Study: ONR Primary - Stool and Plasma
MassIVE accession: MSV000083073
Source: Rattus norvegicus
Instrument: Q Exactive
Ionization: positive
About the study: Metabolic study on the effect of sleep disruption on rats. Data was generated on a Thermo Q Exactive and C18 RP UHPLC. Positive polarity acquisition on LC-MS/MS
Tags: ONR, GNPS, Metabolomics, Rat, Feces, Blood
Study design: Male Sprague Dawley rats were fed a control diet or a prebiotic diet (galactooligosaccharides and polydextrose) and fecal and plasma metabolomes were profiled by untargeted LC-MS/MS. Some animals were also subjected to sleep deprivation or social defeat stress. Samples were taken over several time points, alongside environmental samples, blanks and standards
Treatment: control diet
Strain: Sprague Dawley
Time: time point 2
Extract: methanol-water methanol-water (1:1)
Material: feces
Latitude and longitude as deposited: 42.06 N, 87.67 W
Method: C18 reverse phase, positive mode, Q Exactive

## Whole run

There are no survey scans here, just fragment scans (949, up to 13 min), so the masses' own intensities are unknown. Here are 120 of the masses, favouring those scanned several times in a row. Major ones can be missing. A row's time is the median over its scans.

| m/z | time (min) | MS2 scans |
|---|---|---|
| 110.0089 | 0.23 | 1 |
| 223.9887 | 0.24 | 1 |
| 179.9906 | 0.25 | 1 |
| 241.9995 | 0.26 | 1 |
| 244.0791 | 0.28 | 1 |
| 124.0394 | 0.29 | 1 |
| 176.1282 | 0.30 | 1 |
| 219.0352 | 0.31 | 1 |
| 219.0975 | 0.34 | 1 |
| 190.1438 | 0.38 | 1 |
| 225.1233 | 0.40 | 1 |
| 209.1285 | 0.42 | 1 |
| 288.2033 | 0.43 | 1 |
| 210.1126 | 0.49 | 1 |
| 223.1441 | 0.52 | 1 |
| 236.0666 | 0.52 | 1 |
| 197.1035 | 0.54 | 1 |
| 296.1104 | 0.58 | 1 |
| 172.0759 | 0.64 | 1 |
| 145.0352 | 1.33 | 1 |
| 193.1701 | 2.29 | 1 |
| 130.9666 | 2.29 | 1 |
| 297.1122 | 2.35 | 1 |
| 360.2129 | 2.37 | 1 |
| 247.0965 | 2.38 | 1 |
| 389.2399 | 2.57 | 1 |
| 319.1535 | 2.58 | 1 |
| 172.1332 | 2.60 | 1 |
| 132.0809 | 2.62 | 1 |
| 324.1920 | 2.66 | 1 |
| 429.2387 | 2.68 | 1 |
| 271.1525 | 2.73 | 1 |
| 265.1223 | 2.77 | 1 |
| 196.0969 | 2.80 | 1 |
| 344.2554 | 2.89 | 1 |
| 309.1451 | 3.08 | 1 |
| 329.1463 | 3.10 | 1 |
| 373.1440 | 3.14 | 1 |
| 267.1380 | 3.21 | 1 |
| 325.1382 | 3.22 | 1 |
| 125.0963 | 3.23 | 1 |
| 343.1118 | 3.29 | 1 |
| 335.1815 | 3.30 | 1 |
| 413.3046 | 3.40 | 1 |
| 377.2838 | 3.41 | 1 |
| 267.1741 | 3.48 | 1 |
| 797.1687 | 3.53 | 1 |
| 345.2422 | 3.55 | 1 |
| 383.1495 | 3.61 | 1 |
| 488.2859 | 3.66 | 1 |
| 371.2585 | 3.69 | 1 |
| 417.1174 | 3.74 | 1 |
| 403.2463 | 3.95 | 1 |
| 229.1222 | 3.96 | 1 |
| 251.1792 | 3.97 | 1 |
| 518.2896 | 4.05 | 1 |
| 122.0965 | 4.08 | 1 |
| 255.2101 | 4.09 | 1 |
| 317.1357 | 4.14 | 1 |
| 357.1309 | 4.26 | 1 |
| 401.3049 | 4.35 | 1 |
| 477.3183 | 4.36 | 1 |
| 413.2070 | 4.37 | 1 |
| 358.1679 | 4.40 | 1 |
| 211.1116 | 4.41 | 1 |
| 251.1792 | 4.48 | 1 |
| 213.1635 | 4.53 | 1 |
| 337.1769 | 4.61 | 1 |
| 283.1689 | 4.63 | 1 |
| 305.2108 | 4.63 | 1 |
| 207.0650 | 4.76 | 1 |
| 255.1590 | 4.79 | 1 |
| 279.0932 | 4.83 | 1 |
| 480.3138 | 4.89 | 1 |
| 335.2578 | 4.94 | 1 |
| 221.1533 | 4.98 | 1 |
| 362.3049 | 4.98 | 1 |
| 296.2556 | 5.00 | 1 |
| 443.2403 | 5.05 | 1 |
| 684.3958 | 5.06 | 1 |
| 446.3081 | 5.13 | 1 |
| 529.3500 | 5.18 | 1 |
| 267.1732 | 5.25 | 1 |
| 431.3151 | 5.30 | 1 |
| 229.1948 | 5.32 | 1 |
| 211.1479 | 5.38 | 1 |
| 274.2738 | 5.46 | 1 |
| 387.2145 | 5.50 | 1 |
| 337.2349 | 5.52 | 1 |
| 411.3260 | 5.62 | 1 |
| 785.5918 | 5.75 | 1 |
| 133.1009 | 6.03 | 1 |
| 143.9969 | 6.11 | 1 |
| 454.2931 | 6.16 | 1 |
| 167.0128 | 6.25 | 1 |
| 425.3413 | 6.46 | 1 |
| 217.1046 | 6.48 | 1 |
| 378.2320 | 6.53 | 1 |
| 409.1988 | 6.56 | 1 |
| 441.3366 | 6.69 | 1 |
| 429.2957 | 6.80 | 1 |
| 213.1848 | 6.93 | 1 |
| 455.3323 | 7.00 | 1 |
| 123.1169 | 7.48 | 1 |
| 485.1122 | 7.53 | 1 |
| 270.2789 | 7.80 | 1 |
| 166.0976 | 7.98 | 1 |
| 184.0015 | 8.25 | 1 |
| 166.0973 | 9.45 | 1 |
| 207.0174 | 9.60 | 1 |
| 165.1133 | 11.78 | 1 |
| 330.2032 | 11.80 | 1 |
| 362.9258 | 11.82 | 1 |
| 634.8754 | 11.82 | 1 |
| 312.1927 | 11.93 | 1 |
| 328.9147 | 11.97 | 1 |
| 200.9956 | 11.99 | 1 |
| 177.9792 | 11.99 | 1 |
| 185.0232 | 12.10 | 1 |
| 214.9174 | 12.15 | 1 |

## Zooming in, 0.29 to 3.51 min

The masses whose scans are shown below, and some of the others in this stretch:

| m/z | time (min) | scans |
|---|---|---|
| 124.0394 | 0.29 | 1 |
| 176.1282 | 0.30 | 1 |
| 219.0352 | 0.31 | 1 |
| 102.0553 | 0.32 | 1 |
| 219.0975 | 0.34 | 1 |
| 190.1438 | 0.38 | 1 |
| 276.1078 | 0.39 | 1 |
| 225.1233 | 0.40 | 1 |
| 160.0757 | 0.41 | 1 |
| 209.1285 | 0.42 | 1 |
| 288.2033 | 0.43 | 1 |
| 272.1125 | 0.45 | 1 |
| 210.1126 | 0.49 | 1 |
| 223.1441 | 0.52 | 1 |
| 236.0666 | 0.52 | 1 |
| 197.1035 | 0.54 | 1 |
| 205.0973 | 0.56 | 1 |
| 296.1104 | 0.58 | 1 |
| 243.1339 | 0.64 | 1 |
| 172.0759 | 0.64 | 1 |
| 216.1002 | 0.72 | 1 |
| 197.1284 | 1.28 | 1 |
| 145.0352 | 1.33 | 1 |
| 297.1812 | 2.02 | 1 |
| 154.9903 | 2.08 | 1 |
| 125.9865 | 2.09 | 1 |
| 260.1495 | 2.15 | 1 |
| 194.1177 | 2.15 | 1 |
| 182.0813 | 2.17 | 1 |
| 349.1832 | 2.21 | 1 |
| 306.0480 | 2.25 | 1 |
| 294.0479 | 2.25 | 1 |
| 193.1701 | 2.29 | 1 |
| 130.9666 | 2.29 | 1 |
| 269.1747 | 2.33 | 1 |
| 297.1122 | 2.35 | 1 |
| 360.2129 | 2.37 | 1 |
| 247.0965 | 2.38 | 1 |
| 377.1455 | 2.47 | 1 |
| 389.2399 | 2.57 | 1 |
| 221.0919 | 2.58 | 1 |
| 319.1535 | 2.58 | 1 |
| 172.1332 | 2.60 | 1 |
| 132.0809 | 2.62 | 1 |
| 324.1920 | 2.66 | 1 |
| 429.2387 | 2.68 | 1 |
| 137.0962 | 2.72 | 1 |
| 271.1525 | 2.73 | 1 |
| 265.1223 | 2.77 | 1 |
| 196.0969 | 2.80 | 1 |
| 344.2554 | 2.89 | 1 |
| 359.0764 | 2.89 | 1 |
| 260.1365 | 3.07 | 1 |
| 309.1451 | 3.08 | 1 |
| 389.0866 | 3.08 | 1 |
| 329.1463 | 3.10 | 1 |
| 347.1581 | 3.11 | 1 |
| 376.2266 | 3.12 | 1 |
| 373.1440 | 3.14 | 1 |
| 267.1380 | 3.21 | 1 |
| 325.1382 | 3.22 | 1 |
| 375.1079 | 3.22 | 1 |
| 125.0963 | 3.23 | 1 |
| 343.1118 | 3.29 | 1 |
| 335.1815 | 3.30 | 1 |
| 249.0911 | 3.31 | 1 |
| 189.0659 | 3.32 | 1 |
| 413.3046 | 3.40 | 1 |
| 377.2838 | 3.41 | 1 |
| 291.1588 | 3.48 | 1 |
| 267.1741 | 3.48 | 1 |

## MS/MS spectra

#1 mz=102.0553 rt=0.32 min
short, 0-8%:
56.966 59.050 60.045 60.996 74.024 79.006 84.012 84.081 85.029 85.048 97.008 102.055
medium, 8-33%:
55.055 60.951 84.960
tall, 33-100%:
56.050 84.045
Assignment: Likely formula C4H7NO2 ([M+H]+, ion C4H8NO2+). (p = 0.88).
Fragment ions: 102.055 precursor; 85.029 C4H5O2+ (NH3 lost); 84.045 C4H6NO+ (H2O lost); 60.045 C2H6NO+ (C2H2O lost); 56.050 C3H6N+ (CH2O2 lost)

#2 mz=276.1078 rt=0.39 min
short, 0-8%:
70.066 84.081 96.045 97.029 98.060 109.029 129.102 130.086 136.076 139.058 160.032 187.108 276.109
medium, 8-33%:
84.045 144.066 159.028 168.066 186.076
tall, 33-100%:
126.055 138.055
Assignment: Composition C11H18NO7+; not identified further. (p = 1.00). Class: Organooxygen compounds.
Fragment ions: 276.109 precursor; 186.076 C8H12NO4+ (C3H6O3 lost); 168.066 C8H10NO3+ (C3H8O4 lost); 144.066 C6H10NO3+ (C5H8O4 lost); 138.055 C7H8NO2+ (C4H10O5 lost); 126.055 C6H8NO2+ (C5H10O5 lost); 98.060 C5H8NO+ (C6H10O6 lost); 96.045 C5H6NO+ (C6H12O6 lost); 84.081 C5H10N+ (C6H8O7 lost); 84.045 C4H6NO+ (C7H12O6 lost)

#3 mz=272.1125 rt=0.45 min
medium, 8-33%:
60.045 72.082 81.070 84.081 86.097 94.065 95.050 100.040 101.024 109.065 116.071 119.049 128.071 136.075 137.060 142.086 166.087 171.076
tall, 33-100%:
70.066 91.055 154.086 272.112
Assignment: Ion formula probably C12H18NO6+. (p = 0.53).
Fragment ions: 272.112 precursor; 166.087 C9H12NO2+ (C3H6O4 lost); 154.086 C8H12NO2+ (C4H6O4 lost); 142.086 C7H12NO2+ (C5H6O4 lost); 137.060 C8H9O2+ (C4H9NO4 lost); 136.075 C8H10NO+ (C4H8O5 lost); 128.071 C6H10NO2+ (C6H8O4 lost); 119.049 C8H7O+ (C4H11NO5 lost); 116.071 C5H10NO2+ (C7H8O4 lost); 109.065 C7H9O+ (C5H9NO5 lost); 101.024 C4H5O3+ (C8H13NO3 lost); 100.040 C4H6NO2+ (C8H12O4 lost); 95.050 C6H7O+ (C6H11NO5 lost); 94.065 C6H8N+ (C6H10O6 lost); 91.055 C7H7+ (C5H11NO6 lost); 86.097 C5H12N+ (C7H6O6 lost); 84.081 C5H10N+ (C7H8O6 lost); 81.070 C6H9+ (C6H9NO6 lost); 72.082 C4H10N+; 70.066 C4H8N+; 60.045 C2H6NO+

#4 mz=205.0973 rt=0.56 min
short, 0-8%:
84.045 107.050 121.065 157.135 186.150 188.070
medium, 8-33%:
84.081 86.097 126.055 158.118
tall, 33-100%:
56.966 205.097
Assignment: Likely formula C11H12N2O2 ([M+H]+, ion C11H13N2O2+).

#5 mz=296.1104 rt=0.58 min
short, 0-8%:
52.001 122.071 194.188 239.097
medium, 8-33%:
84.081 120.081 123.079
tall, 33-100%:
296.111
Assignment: Composition C12H19NNaO6+; not identified further. Another ion of the same compound would help confirm this. (p = 0.93).
Fragment ions: 296.111 precursor; 123.079 C6H12NaO+ (C6H7NO5 lost); 120.081 C8H10N+ (C4H9NaO6 lost); 84.081 C5H10N+

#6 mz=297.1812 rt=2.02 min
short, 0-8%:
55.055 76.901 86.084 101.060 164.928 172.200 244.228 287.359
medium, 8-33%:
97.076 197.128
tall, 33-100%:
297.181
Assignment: Ion formula probably C15H25N2O4+. A better scan would help confirm this. (p = 0.79).
Fragment ions: 297.181 precursor; 197.128 C10H17N2O2+ (C5H8O2 lost); 101.060 C5H9O2+ (C10H16N2O2 lost); 97.076 C5H9N2+; 55.055 C4H7+

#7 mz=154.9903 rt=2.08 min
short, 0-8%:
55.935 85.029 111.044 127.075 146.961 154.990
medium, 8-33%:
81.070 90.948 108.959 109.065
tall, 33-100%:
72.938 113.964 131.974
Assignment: Likely inorganic or metal-containing ion. (p = 0.80)

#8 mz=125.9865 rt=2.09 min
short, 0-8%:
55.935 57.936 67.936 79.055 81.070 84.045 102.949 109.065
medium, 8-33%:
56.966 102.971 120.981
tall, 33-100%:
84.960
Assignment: Reads as calcium adduct ion (CaC3H4NO2+). (p = 0.65)

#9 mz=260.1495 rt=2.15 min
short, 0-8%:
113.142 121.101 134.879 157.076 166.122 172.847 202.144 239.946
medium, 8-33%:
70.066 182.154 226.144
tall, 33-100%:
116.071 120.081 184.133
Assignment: Ion formula probably C12H22NO5+. (p = 0.88).
Fragment ions: 202.144 C10H20NO3+ (C2H2O2 lost); 184.133 C10H18NO2+ (C2H4O3 lost); 182.154 C11H20NO+ (CH2O4 lost); 166.122 C10H16NO+ (C2H6O4 lost); 121.101 C9H13+ (C3H9NO5 lost); 120.081 C8H10N+; 116.071 C5H10NO2+ (C7H12O3 lost); 70.066 C4H8N+ (C8H14O5 lost)

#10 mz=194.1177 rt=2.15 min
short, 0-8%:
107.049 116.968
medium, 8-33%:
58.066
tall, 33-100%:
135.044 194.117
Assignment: Tentatively (4-carboxyphenyl)methyl-trimethylazanium, C[N+](C)(C)Cc1ccc(C(=O)O)cc1 (C11H16NO2, [M]+). (p = 0.58).
Fragment ions: 194.117 precursor; 135.044 C8H7O2+ (C3H9N lost); 58.066 C3H8N+ (C8H8O2 lost)
Ranked candidates for C11H16NO2 [M]+: (4-carboxyphenyl)methyl-trimethylazanium, C[N+](C)(C)Cc1ccc(C(=O)O)cc1 (58%); (3-carboxyphenyl)methyl-trimethylazanium, C[N+](C)(C)Cc1cccc(C(=O)O)c1 (6%); other (36%)

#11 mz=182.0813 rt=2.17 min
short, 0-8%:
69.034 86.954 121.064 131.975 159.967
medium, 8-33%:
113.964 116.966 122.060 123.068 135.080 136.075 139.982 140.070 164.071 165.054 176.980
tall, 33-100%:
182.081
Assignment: Likely formula C9H11NO3 ([M+H]+, ion C9H12NO3+). (p = 0.84).
Fragment ions: 182.081 precursor; 165.054 C9H9O3+ (NH3 lost); 164.071 C9H10NO2+ (H2O lost); 140.070 C7H10NO2+ (C2H2O lost); 136.075 C8H10NO+ (CH2O2 lost); 123.068 C7H9NO+•; 122.060 C7H8NO+ (C2H4O2 lost); 121.064 C8H9O+ (CH3NO2 lost); 69.034 C4H5O+ (C5H7NO2 lost)

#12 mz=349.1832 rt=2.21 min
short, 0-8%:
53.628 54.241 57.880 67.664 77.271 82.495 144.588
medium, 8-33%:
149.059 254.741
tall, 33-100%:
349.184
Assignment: Composition C14H30NaO8+; not identified further. Another ion of the same compound would help confirm this.

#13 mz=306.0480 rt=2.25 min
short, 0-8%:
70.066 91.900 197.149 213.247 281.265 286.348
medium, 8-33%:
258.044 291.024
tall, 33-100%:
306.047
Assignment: Mass differences fit CH4S to 258.044. Low-mass fragments fit 70.066 C4H8N+. Commonly read as 70.066 (proline immonium), though other structures fit. No confident formula. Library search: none.

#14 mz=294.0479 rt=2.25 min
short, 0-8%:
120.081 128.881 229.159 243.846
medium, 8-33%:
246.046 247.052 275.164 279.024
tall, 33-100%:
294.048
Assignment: Mass differences fit CH4S to 246.046. No confident formula. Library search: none.

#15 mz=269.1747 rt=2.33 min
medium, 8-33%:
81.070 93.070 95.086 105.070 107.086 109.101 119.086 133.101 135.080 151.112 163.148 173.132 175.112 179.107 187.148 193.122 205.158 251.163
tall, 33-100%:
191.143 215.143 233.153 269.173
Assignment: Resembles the [M+H-H2O]+ spectrum of Dihydroartemisinin (CC1CCC2C(C)C(O)OC3OC4(C)CCC1C32OO4, m/z 267.1591); the precursor differs by +H2. (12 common, 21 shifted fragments) That gives C15H25O4+. The formula is firmer than the structure.
Fragment ions: 269.173 precursor; 233.153 C15H21O2+ (2 H2O lost); 215.143 C15H19O+ (3 H2O lost); 205.158 C14H21O+ (CH2O2 + H2O lost); 193.122 C12H17O2+ (C3H8O2 lost); 191.143 C13H19O+ (C2H6O3 lost); 187.148 C14H19+; 175.112 C12H15O+; 173.132 C13H17+; 163.148 C12H19+ (C3H6O4 lost); 151.112 C10H15O+ (C5H10O3 lost); 135.080 C9H11O+ (C6H14O3 lost); 133.101 C10H13+ (C5H12O4 lost); 119.086 C9H11+ (C6H14O4 lost); 109.101 C8H13+ (C7H12O4 lost); 107.086 C8H11+ (C7H14O4 lost); 105.070 C8H9+ (C7H16O4 lost); 95.086 C7H11+ (C8H14O4 lost); 93.070 C7H9+ (C8H16O4 lost); 81.070 C6H9+ (C9H16O4 lost)

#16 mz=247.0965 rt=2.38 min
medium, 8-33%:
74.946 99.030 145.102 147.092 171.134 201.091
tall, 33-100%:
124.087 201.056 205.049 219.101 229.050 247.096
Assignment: Ion formula probably C14H15O4+. (p = 0.84).
Fragment ions: 247.096 precursor; 219.101 C13H15O3+ (CO lost); 205.049 C11H9O4+ (C3H6 lost); 201.091 C13H13O2+ (CH2O2 lost); 201.056 C12H9O3+ (C2H6O lost); 145.102 C11H13+ (C3H2O4 lost)

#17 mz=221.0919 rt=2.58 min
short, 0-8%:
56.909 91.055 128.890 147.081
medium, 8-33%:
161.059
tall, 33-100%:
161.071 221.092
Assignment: Likely formula C11H12N2O3 ([M+H]+, ion C11H13N2O3+). (p = 0.81).
Fragment ions: 221.092 precursor; 161.071 C9H9N2O+ (C2H4O2 lost); 161.059 C10H9O2+ (CH4N2O lost); 147.081 C10H11O+ (CH2N2O2 lost); 91.055 C7H7+ (C4H6N2O3 lost)

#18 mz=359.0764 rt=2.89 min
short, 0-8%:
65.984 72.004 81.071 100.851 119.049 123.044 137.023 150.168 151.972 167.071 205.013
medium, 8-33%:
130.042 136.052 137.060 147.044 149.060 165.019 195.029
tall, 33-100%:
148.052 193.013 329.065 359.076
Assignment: Likely formula C18H14O8 ([M+H]+, ion C18H15O8+). (p = 0.99).
Fragment ions: 359.076 precursor; 329.065 C17H13O7+ (CH2O lost); 195.029 C9H7O5+ (C9H8O3 lost); 193.013 C9H5O5+ (C9H10O3 lost); 165.019 C8H5O4+ (C10H10O4 lost); 149.060 C9H9O2+; 148.052 C9H8O2+•; 147.044 C9H7O2+; 137.060 C8H9O2+; 137.023 C7H5O3+; 123.044 C7H7O2+
Ranked candidates for C18H14O8 [M+H]+: O=c1ccc2cc3c(c(O)c2o1)OC(CO)C(c1ccc(O)c(O)c1)O3 (in silico) (6%); O=c1ccc2cc(O)c3c(c2o1)OC(CO)C(c1ccc(O)c(O)c1)O3 (in silico) (6%); other (88%)

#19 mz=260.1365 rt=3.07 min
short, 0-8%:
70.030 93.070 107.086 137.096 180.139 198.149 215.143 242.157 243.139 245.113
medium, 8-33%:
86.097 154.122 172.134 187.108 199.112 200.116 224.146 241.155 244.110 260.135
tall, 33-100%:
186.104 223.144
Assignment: Low-mass fragments fit 86.097 C5H12N+. Commonly read as 86.097 (leucine or isoleucine immonium), though other structures fit. No confident formula. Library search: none.

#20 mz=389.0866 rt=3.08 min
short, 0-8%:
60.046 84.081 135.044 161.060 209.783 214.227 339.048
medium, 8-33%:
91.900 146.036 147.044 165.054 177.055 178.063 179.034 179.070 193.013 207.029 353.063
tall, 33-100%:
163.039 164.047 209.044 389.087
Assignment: Likely formula C19H16O9 ([M+H]+, ion C19H17O9+). (p = 0.95).
Fragment ions: 389.087 precursor; 209.044 C10H9O5+ (C9H8O4 lost); 207.029 C10H7O5+ (C9H10O4 lost); 193.013 C9H5O5+ (C10H12O4 lost); 179.070 C10H11O3+; 179.034 C9H7O4+; 178.063 C10H10O3+•; 177.055 C10H9O3+; 165.054 C9H9O3+; 164.047 C9H8O3+•; 163.039 C9H7O3+; 161.060 C10H9O2+; 147.044 C9H7O2+; 146.036 C9H6O2+•; 135.044 C8H7O2+
Ranked candidates for C19H16O9 [M+H]+: COc1cc2ccc(=O)oc2c2c1OC(CO)C(c1cc(O)c(O)c(O)c1)O2 (in silico) (9%); COc1cc2ccc(=O)oc2c2c1OC(c1cc(O)c(O)c(O)c1)C(CO)O2 (in silico) (6%); other (85%)

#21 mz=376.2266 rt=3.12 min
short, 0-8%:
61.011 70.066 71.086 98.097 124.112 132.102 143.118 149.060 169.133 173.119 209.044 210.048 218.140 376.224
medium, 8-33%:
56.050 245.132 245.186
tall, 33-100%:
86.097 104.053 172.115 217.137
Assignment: Likely formula C17H33N3O4S ([M+H]+, ion C17H34N3O4S+). (p = 0.98).
Fragment ions: 376.224 precursor; 245.186 C12H25N2O3+ (C5H9NOS lost); 245.132 C11H21N2O2S+ (C6H13NO2 lost); 217.137 C10H21N2OS+ (C7H13NO3 lost); 172.115 C9H18NS+; 104.053 C4H10NS+; 86.097 C5H12N+; 61.011 C2H5S+; 56.050 C3H6N+

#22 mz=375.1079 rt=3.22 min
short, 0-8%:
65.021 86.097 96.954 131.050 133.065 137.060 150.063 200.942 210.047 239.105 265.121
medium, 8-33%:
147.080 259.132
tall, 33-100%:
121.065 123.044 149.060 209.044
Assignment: Ion formula probably C19H19O8+. (p = 0.81).
Fragment ions: 259.132 C16H19O3+ (C3O5 lost); 209.044 C10H9O5+ (C9H10O3 lost); 149.060 C9H9O2+; 147.080 C10H11O+; 137.060 C8H9O2+; 133.065 C9H9O+; 131.050 C9H7O+; 123.044 C7H7O2+; 121.065 C8H9O+

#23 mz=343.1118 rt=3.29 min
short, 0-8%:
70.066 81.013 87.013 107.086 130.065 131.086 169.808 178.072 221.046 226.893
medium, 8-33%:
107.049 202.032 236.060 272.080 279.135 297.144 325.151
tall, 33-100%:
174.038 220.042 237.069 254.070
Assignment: Ion formula probably C18H19N2O3S+. (p = 0.55).
Fragment ions: 254.070 C14H10N2O3+•; 237.069 C11H13N2O2S+ (C7H6O lost); 220.042 C11H10NO2S+ (C7H9NO lost); 202.032 C11H8NOS+ (C7H11NO2 lost); 174.038 C10H8NS+ (C8H11NO3 lost); 131.086 C10H11+; 130.065 C9H8N+; 107.086 C8H11+; 107.049 C7H7O+; 70.066 C4H8N+

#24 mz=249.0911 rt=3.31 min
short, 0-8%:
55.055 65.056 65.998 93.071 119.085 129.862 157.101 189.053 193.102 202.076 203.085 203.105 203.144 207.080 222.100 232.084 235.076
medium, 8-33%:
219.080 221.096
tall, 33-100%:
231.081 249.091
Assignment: Composition C17H13O2+; not identified further. (p = 1.00).
Fragment ions: 249.091 precursor; 235.076 C16H11O2+ (CH2 lost); 231.081 C17H11O+ (H2O lost); 221.096 C16H13O+ (CO lost); 219.080 C16H11O+ (CH2O lost); 207.080 C15H11O+ (C2H2O lost); 203.085 C16H11+ (CH2O2 lost); 193.102 C15H13+ (C2O2 lost)

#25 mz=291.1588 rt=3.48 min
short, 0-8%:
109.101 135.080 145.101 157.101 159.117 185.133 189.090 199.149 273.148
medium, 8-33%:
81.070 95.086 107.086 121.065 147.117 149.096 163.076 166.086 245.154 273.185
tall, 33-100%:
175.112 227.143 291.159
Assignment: Ion formula probably C17H23O4+. (p = 0.72).
Fragment ions: 291.159 precursor; 273.148 C17H21O3+ (H2O lost); 245.154 C16H21O2+ (CH2O2 lost); 227.143 C16H19O+ (CH2O2 + H2O lost); 199.149 C15H19+ (C2H4O4 lost); 185.133 C14H17+ (C3H6O4 lost); 175.112 C12H15O+ (C5H8O3 lost); 163.076 C10H11O2+ (C7H12O2 lost); 159.117 C12H15+ (C5H8O4 lost); 157.101 C12H13+ (C5H10O4 lost); 149.096 C10H13O+ (C7H10O3 lost); 147.117 C11H15+ (C6H8O4 lost); 145.101 C11H13+ (C6H10O4 lost); 135.080 C9H11O+ (C8H12O3 lost); 121.065 C8H9O+ (C9H14O3 lost); 109.101 C8H13+ (C9H10O4 lost); 107.086 C8H11+ (C9H12O4 lost); 95.086 C7H11+ (C10H12O4 lost); 81.070 C6H9+

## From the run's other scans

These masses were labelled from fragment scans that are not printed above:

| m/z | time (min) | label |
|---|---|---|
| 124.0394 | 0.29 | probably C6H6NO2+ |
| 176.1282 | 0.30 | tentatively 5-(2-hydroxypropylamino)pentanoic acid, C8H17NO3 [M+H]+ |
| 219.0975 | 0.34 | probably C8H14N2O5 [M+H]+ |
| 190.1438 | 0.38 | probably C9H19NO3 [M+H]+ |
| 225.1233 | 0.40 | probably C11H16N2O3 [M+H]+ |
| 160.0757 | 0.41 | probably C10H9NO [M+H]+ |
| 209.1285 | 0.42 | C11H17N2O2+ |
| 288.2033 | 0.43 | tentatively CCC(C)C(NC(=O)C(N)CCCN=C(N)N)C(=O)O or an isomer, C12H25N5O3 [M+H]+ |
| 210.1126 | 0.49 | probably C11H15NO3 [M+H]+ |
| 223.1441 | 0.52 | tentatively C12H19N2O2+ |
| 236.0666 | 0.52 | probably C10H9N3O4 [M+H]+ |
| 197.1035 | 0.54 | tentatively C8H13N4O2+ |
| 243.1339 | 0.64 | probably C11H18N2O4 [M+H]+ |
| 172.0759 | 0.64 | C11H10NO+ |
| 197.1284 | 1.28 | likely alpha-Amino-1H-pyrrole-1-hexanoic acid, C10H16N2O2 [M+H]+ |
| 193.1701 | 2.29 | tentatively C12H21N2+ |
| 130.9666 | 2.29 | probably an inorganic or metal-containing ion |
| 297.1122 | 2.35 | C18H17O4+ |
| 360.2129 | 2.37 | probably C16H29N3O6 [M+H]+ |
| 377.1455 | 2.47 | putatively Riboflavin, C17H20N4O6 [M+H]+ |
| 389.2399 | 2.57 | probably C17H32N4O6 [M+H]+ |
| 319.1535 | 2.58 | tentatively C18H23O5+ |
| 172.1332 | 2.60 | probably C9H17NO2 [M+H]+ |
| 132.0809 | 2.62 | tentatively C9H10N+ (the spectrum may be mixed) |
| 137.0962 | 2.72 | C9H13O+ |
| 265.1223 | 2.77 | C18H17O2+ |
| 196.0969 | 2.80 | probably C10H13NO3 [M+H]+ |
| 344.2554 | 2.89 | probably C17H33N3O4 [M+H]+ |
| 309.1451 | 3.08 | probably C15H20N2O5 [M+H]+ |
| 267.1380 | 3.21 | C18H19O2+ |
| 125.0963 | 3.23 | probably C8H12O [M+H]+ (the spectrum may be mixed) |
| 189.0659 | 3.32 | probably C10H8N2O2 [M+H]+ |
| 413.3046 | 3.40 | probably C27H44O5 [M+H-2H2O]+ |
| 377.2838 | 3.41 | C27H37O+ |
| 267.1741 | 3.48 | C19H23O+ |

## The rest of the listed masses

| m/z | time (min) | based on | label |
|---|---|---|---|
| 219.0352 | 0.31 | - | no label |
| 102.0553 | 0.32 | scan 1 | probably C4H7NO2 [M+H]+ |
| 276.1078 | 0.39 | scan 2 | C11H18NO7+ |
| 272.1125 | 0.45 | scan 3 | tentatively C12H18NO6+ |
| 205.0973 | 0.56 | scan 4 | probably C11H12N2O2 [M+H]+ |
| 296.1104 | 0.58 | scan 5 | probably C12H19NNaO6+ |
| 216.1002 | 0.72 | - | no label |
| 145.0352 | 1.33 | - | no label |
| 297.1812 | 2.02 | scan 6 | tentatively C15H25N2O4+ |
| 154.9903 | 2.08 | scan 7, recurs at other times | probably an inorganic or metal-containing ion (perhaps background, or a peak's tail) |
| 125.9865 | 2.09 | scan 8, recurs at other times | probably a calcium adduct ion (perhaps background, or a peak's tail) |
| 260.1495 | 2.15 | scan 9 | tentatively C12H22NO5+ |
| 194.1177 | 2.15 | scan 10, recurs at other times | tentatively (4-carboxyphenyl)methyl-trimethylazanium, C11H16NO2 [M]+, usually a lab contaminant (perhaps background, or a peak's tail) |
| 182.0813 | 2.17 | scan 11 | probably C9H11NO3 [M+H]+ |
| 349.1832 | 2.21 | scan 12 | probably C14H30NaO8+ |
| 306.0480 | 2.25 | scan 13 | no label |
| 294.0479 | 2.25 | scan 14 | no label |
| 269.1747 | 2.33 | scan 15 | C15H25O4+ |
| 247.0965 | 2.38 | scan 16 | tentatively C14H15O4+ |
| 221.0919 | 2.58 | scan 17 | probably C11H12N2O3 [M+H]+ |
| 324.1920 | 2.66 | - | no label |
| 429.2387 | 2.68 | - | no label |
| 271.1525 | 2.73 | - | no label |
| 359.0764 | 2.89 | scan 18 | probably C18H14O8 [M+H]+ |
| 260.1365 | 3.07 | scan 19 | no label |
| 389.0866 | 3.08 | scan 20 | probably C19H16O9 [M+H]+ |
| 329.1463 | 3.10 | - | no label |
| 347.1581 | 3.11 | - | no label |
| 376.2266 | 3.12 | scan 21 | probably C17H33N3O4S [M+H]+ |
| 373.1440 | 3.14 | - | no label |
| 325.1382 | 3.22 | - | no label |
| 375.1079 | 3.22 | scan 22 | tentatively C19H19O8+ |
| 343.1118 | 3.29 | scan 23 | tentatively C18H19N2O3S+ |
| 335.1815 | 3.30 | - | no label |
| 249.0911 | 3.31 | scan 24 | C17H13O2+ |
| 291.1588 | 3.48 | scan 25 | tentatively C17H23O4+ |